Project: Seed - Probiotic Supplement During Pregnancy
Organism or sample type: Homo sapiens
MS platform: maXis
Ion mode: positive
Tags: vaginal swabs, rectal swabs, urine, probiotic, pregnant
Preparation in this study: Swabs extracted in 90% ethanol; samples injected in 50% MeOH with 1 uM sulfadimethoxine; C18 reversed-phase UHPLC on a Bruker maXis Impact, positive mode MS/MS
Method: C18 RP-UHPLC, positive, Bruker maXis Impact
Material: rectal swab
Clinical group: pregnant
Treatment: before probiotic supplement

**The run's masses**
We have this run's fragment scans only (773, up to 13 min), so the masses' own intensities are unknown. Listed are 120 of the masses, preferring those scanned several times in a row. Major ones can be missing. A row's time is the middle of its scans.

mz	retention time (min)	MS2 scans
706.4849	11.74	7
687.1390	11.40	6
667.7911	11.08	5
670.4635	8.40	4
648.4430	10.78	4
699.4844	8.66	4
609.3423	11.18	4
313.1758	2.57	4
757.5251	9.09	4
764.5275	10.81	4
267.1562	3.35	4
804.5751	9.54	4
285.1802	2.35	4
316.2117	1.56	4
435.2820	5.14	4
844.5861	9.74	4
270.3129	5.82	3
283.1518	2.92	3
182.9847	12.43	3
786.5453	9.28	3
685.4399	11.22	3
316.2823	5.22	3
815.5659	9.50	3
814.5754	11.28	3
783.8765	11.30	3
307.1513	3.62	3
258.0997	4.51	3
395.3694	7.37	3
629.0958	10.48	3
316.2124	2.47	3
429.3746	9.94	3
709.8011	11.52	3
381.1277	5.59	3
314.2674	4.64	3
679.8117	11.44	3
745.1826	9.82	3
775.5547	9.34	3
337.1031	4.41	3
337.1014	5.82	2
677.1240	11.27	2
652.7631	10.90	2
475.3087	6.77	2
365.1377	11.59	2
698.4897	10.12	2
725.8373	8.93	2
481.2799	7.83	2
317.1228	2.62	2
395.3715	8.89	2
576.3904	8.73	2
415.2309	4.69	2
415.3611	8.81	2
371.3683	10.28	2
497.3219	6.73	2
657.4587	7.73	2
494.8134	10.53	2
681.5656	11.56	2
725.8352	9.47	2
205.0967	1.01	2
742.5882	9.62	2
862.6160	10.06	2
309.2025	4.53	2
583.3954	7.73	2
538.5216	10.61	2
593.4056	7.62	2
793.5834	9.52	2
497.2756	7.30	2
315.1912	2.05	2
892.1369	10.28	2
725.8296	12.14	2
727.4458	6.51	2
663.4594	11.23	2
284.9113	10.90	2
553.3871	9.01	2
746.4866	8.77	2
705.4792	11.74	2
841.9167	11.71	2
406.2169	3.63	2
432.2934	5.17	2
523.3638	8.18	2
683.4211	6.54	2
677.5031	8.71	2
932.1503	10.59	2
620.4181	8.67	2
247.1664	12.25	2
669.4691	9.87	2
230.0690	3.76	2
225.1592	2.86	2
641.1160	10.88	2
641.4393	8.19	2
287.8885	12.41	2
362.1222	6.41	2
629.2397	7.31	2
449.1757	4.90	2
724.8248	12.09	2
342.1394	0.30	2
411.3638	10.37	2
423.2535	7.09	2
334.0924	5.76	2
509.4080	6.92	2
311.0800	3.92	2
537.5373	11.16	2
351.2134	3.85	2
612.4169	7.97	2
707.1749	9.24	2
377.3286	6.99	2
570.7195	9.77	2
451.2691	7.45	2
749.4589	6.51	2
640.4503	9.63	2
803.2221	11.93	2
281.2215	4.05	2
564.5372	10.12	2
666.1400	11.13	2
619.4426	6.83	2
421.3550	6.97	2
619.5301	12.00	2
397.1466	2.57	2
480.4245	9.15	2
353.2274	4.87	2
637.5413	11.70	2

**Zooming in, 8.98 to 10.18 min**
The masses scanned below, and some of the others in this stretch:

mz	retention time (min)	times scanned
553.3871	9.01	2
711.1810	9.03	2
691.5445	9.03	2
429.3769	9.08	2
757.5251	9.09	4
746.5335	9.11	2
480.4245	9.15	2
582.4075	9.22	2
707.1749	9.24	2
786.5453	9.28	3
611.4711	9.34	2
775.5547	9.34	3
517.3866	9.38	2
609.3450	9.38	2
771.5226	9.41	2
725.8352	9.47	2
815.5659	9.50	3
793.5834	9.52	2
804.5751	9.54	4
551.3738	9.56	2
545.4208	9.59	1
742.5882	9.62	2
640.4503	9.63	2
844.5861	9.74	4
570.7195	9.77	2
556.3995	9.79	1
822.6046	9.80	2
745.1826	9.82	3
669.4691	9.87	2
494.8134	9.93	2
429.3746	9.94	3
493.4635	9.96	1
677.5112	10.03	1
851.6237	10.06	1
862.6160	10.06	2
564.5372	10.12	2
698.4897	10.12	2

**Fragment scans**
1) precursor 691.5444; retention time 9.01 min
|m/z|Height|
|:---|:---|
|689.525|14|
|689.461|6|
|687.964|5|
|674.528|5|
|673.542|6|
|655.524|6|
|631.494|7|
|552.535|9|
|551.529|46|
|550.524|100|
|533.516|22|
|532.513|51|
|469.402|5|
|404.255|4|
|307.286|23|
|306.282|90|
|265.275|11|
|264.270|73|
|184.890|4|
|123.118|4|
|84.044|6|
Likely formula C37H75N2O7P ([M+H]+, ion C37H76N2O7P+). (p = 0.83).
Peaks: m/z 84.044 C4H6NO+; m/z 264.270 C18H34N+; m/z 306.282 C20H36NO+; m/z 469.402 C27H53N2O4+; m/z 552.535 C35H70NO3+

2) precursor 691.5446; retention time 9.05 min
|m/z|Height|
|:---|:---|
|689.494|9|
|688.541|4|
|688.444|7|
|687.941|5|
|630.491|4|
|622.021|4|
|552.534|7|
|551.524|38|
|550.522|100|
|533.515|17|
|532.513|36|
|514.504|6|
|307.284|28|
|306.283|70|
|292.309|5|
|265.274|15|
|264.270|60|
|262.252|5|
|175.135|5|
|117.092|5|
Likely formula C37H75N2O7P ([M+H]+, ion C37H76N2O7P+). (p = 0.83).
Peaks: m/z 117.092 C6H13O2+; m/z 262.252 C18H32N+; m/z 264.270 C18H34N+; m/z 306.283 C20H36NO+; m/z 514.504 C35H64NO+; m/z 550.522 C35H68NO3+; m/z 552.534 C35H70NO3+; m/z 630.491 C35H69NO6P+

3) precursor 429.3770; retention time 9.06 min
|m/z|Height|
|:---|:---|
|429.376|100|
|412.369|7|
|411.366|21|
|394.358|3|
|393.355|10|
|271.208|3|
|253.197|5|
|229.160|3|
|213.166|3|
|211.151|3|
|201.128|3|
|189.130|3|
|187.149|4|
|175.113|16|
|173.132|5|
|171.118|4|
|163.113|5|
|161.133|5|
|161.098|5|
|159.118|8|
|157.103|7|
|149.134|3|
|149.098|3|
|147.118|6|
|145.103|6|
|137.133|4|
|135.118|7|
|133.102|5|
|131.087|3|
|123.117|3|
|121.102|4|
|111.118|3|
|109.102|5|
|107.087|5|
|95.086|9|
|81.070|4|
[M+H]+ of C29H48O2; a weak lead is CCC(CCC(C)C1CCC2C3C(=O)C=C4CC(O)CCC4(C)C3CCC12C)C(C)C or something close to it. (p = 0.51). Class: Steroids and steroid derivatives.
Peaks: m/z 81.070 C6H9+; m/z 95.086 C7H11+; m/z 107.087 C8H11+; m/z 109.102 C8H13+; m/z 111.118 C8H15+; m/z 121.102 C9H13+; m/z 123.117 C9H15+; m/z 131.087 C10H11+; m/z 133.102 C10H13+; m/z 135.118 C10H15+; m/z 137.133 C10H17+; m/z 145.103 C11H13+; m/z 147.118 C11H15+; m/z 149.134 C11H17+; m/z 157.103 C12H13+; m/z 159.118 C12H15+; m/z 161.098 C11H13O+; m/z 161.133 C12H17+; m/z 163.113 C11H15O+; m/z 171.118 C13H15+; m/z 173.132 C13H17+; m/z 175.113 C12H15O+; m/z 187.149 C14H19+; m/z 201.128 C14H17O+; m/z 213.166 C16H21+; m/z 229.160 C16H21O+; m/z 271.208 C19H27O+; m/z 393.355 C29H45+; m/z 411.366 C29H47O+; m/z 429.376 C29H49O2+ precursor
Ranked candidates for C29H48O2 [M+H]+: CCC(CCC(C)C1CCC2C3C(=O)C=C4CC(O)CCC4(C)C3CCC12C)C(C)C, p=0.24; 6alpha-hydroxystigmast-4-en-3-one, CCC(CCC(C)C1CCC2C3CC(O)C4=CC(=O)CCC4(C)C3CCC12C)C(C)C, p=0.10; CCC(CCC(C)C1CCC2C3C(C=O)=C4CC(O)CCC4(C)C3CCC12C)C(C)C, p=0.05; something else, p=0.61

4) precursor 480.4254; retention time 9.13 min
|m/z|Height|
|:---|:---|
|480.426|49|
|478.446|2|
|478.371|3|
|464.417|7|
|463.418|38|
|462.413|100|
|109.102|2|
Precursor loses H2O to 462.413. Candidate ion formulas, none certain: C33H54NO+ 0.47; C30H58NOS+ 0.14. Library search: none.

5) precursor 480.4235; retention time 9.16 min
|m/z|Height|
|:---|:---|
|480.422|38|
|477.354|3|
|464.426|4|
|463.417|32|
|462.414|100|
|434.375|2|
Precursor loses H2O to 462.414. Candidate ion formulas, none certain: C33H54NO+ 0.78; C30H58NOS+ 0.19. The first would be C33H53NO as [M+H]+. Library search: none.

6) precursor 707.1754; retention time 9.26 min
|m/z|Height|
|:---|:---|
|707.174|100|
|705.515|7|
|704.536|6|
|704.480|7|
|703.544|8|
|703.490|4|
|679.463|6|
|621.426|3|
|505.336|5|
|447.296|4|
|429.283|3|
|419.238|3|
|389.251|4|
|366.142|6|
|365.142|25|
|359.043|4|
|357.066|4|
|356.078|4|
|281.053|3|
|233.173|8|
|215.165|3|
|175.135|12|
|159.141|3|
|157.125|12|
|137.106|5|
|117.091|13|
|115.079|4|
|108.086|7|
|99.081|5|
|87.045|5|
Likely siloxane background ion. A better scan would help confirm this. (p = 0.90)

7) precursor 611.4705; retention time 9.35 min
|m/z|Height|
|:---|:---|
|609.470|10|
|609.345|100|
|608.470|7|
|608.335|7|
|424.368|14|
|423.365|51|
Best ion formula, uncertain: C39H63O5+. A better scan would help confirm this.

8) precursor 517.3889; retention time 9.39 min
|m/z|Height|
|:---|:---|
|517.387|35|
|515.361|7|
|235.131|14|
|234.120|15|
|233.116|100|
Likely formula C30H54O5 ([M+Na]+, ion C30H54NaO5+). A better scan would help confirm this. (p = 0.82)

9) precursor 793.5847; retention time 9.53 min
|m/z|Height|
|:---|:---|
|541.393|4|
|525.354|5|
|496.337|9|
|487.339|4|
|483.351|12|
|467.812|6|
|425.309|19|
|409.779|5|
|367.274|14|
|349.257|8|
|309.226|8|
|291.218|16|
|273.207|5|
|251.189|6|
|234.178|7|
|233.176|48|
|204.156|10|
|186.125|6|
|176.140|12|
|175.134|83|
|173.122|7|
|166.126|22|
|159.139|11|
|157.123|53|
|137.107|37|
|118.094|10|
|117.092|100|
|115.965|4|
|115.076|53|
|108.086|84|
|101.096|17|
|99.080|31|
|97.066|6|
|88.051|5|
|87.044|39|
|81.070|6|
Fragments with one fitting formula: 87.044 C4H7O2+, 81.070 C6H9+. Formula: undetermined. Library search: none.

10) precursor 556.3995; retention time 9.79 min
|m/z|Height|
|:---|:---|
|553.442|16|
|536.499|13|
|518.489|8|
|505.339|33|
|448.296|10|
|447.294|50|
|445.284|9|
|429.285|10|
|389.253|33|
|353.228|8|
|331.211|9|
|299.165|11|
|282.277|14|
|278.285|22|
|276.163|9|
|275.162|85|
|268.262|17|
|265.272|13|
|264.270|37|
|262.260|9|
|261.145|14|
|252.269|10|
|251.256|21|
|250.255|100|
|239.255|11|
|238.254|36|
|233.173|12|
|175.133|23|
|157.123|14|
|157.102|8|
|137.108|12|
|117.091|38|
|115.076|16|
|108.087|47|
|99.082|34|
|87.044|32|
Fragments with one fitting formula: 137.108 C8H13N2+, 87.044 C4H7O2+. Formula: undetermined. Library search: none.

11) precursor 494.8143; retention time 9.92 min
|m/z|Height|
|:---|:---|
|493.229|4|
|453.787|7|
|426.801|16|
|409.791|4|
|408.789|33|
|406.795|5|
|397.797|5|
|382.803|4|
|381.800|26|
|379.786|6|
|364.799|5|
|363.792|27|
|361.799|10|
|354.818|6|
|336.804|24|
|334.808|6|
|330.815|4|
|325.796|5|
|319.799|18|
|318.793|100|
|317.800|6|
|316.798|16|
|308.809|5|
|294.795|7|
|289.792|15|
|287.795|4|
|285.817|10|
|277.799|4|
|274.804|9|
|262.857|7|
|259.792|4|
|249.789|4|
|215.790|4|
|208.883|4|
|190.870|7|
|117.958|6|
Likely inorganic or metal-containing ion. (p = 0.80)

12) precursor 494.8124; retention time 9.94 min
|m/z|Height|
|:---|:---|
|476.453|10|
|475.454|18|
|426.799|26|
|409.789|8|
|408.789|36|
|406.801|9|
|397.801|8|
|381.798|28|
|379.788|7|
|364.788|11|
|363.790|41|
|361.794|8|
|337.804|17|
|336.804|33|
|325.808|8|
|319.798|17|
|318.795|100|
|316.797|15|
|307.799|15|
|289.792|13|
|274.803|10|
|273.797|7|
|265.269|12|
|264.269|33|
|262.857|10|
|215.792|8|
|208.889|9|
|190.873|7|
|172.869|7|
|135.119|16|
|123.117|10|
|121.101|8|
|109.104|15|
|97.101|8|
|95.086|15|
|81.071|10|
Likely inorganic or metal-containing ion. A better scan would help confirm this. (p = 0.73)

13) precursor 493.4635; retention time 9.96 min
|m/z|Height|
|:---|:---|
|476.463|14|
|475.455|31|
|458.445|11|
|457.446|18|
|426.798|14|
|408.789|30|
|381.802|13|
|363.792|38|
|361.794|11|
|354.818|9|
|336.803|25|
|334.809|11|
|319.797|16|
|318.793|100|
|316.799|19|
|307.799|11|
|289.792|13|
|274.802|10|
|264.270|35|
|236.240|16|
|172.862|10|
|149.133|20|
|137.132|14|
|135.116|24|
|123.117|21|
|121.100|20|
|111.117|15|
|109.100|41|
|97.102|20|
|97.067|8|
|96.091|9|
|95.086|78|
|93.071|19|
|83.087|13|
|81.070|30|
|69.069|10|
Precursor loses H2O to 475.455. Fragments with one fitting formula: 149.133 C11H17+, 111.117 C8H15+, 97.102 C7H13+, 93.071 C7H9+, 83.087 C6H11+, 69.069 C5H9+. Formula: undetermined. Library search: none.

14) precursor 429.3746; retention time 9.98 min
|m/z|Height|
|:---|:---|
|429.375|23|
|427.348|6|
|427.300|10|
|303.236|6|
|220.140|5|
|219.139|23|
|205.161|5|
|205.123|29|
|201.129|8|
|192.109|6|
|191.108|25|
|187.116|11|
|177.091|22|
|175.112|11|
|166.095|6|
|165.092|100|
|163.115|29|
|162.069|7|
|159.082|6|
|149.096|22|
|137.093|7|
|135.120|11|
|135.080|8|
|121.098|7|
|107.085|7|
The ion is C29H49O2+. (p = 0.98). Class: Prenol lipids.
Peaks: m/z 107.085 C8H11+; m/z 135.080 C9H11O+; m/z 149.096 C10H13O+; m/z 159.082 C11H11O+; m/z 165.092 C10H13O2+; m/z 175.112 C12H15O+; m/z 177.091 C11H13O2+; m/z 191.108 C12H15O2+; m/z 201.129 C14H17O+; m/z 205.123 C13H17O2+; m/z 219.139 C14H19O2+; m/z 429.375 C29H49O2+ precursor
Ranked candidates for C29H48O2 [M+H]+: Cc1c(C)c2c(c(C)c1O)CCC(C)(C=CCC(C)CCCC(C)CCCC(C)C)O2, p=0.26; something else, p=0.74

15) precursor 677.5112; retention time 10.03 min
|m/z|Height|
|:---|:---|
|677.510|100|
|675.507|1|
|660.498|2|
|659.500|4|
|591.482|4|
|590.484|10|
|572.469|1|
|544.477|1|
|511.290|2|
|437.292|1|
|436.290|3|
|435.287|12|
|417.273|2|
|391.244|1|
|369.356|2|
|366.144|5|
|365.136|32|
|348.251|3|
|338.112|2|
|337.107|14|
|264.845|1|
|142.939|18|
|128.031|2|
Best ion formula, uncertain: C37H70N2NaO7+.

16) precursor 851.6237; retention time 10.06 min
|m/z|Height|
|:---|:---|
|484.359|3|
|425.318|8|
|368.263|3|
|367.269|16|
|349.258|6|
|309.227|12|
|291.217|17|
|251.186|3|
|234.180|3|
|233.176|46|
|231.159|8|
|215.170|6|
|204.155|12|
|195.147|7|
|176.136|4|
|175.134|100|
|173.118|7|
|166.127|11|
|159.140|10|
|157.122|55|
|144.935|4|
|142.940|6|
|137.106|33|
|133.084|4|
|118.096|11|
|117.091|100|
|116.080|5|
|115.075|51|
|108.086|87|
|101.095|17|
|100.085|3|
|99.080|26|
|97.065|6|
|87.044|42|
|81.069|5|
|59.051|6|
Fragments with one fitting formula: 87.044 C4H7O2+, 59.051 C3H7O+. Formula: undetermined. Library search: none.

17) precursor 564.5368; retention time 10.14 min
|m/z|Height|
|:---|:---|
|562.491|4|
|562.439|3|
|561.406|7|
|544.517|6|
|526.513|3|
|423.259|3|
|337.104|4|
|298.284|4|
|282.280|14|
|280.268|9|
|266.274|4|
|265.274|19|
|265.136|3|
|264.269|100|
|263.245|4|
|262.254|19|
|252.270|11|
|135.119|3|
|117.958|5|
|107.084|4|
Lipid: Cer 18:1;O2/18:1 (C36H69NO3, [M+H]+).
Peaks: m/z 252.270 C17H34N+; m/z 262.254 C18H32N+; m/z 264.269 C18H34N+; m/z 282.280 C18H36NO+

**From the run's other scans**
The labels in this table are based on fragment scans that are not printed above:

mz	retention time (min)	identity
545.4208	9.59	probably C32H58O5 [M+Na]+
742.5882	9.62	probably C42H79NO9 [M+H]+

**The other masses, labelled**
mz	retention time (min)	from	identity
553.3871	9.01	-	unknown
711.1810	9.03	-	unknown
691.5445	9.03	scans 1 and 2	probably C37H75N2O7P [M+H]+
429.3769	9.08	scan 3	tentatively CCC(CCC(C)C1CCC2C3C(=O)C=C4CC(O)CCC4(C)C3CCC12C)C(C)C or an isomer, C29H48O2 [M+H]+
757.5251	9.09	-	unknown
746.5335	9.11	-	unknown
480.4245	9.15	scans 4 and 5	unknown
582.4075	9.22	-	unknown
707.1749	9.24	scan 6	probably a siloxane background ion
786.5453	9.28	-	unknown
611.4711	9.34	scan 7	tentatively C39H63O5+
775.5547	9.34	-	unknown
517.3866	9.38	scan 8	probably C30H54O5 [M+Na]+
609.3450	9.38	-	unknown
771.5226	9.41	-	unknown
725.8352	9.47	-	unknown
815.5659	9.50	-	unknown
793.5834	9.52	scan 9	unknown
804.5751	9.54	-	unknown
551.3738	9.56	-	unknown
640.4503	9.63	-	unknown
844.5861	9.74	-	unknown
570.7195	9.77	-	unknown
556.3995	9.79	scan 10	unknown
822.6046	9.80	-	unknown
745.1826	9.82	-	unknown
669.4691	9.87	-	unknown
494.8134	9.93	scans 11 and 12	probably an inorganic or metal-containing ion
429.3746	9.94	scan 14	C29H49O2+
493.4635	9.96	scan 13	unknown
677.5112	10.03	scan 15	tentatively C37H70N2NaO7+
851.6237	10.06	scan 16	unknown
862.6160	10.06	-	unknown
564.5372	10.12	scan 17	Cer 18:1;O2/18:1, C36H69NO3 [M+H]+
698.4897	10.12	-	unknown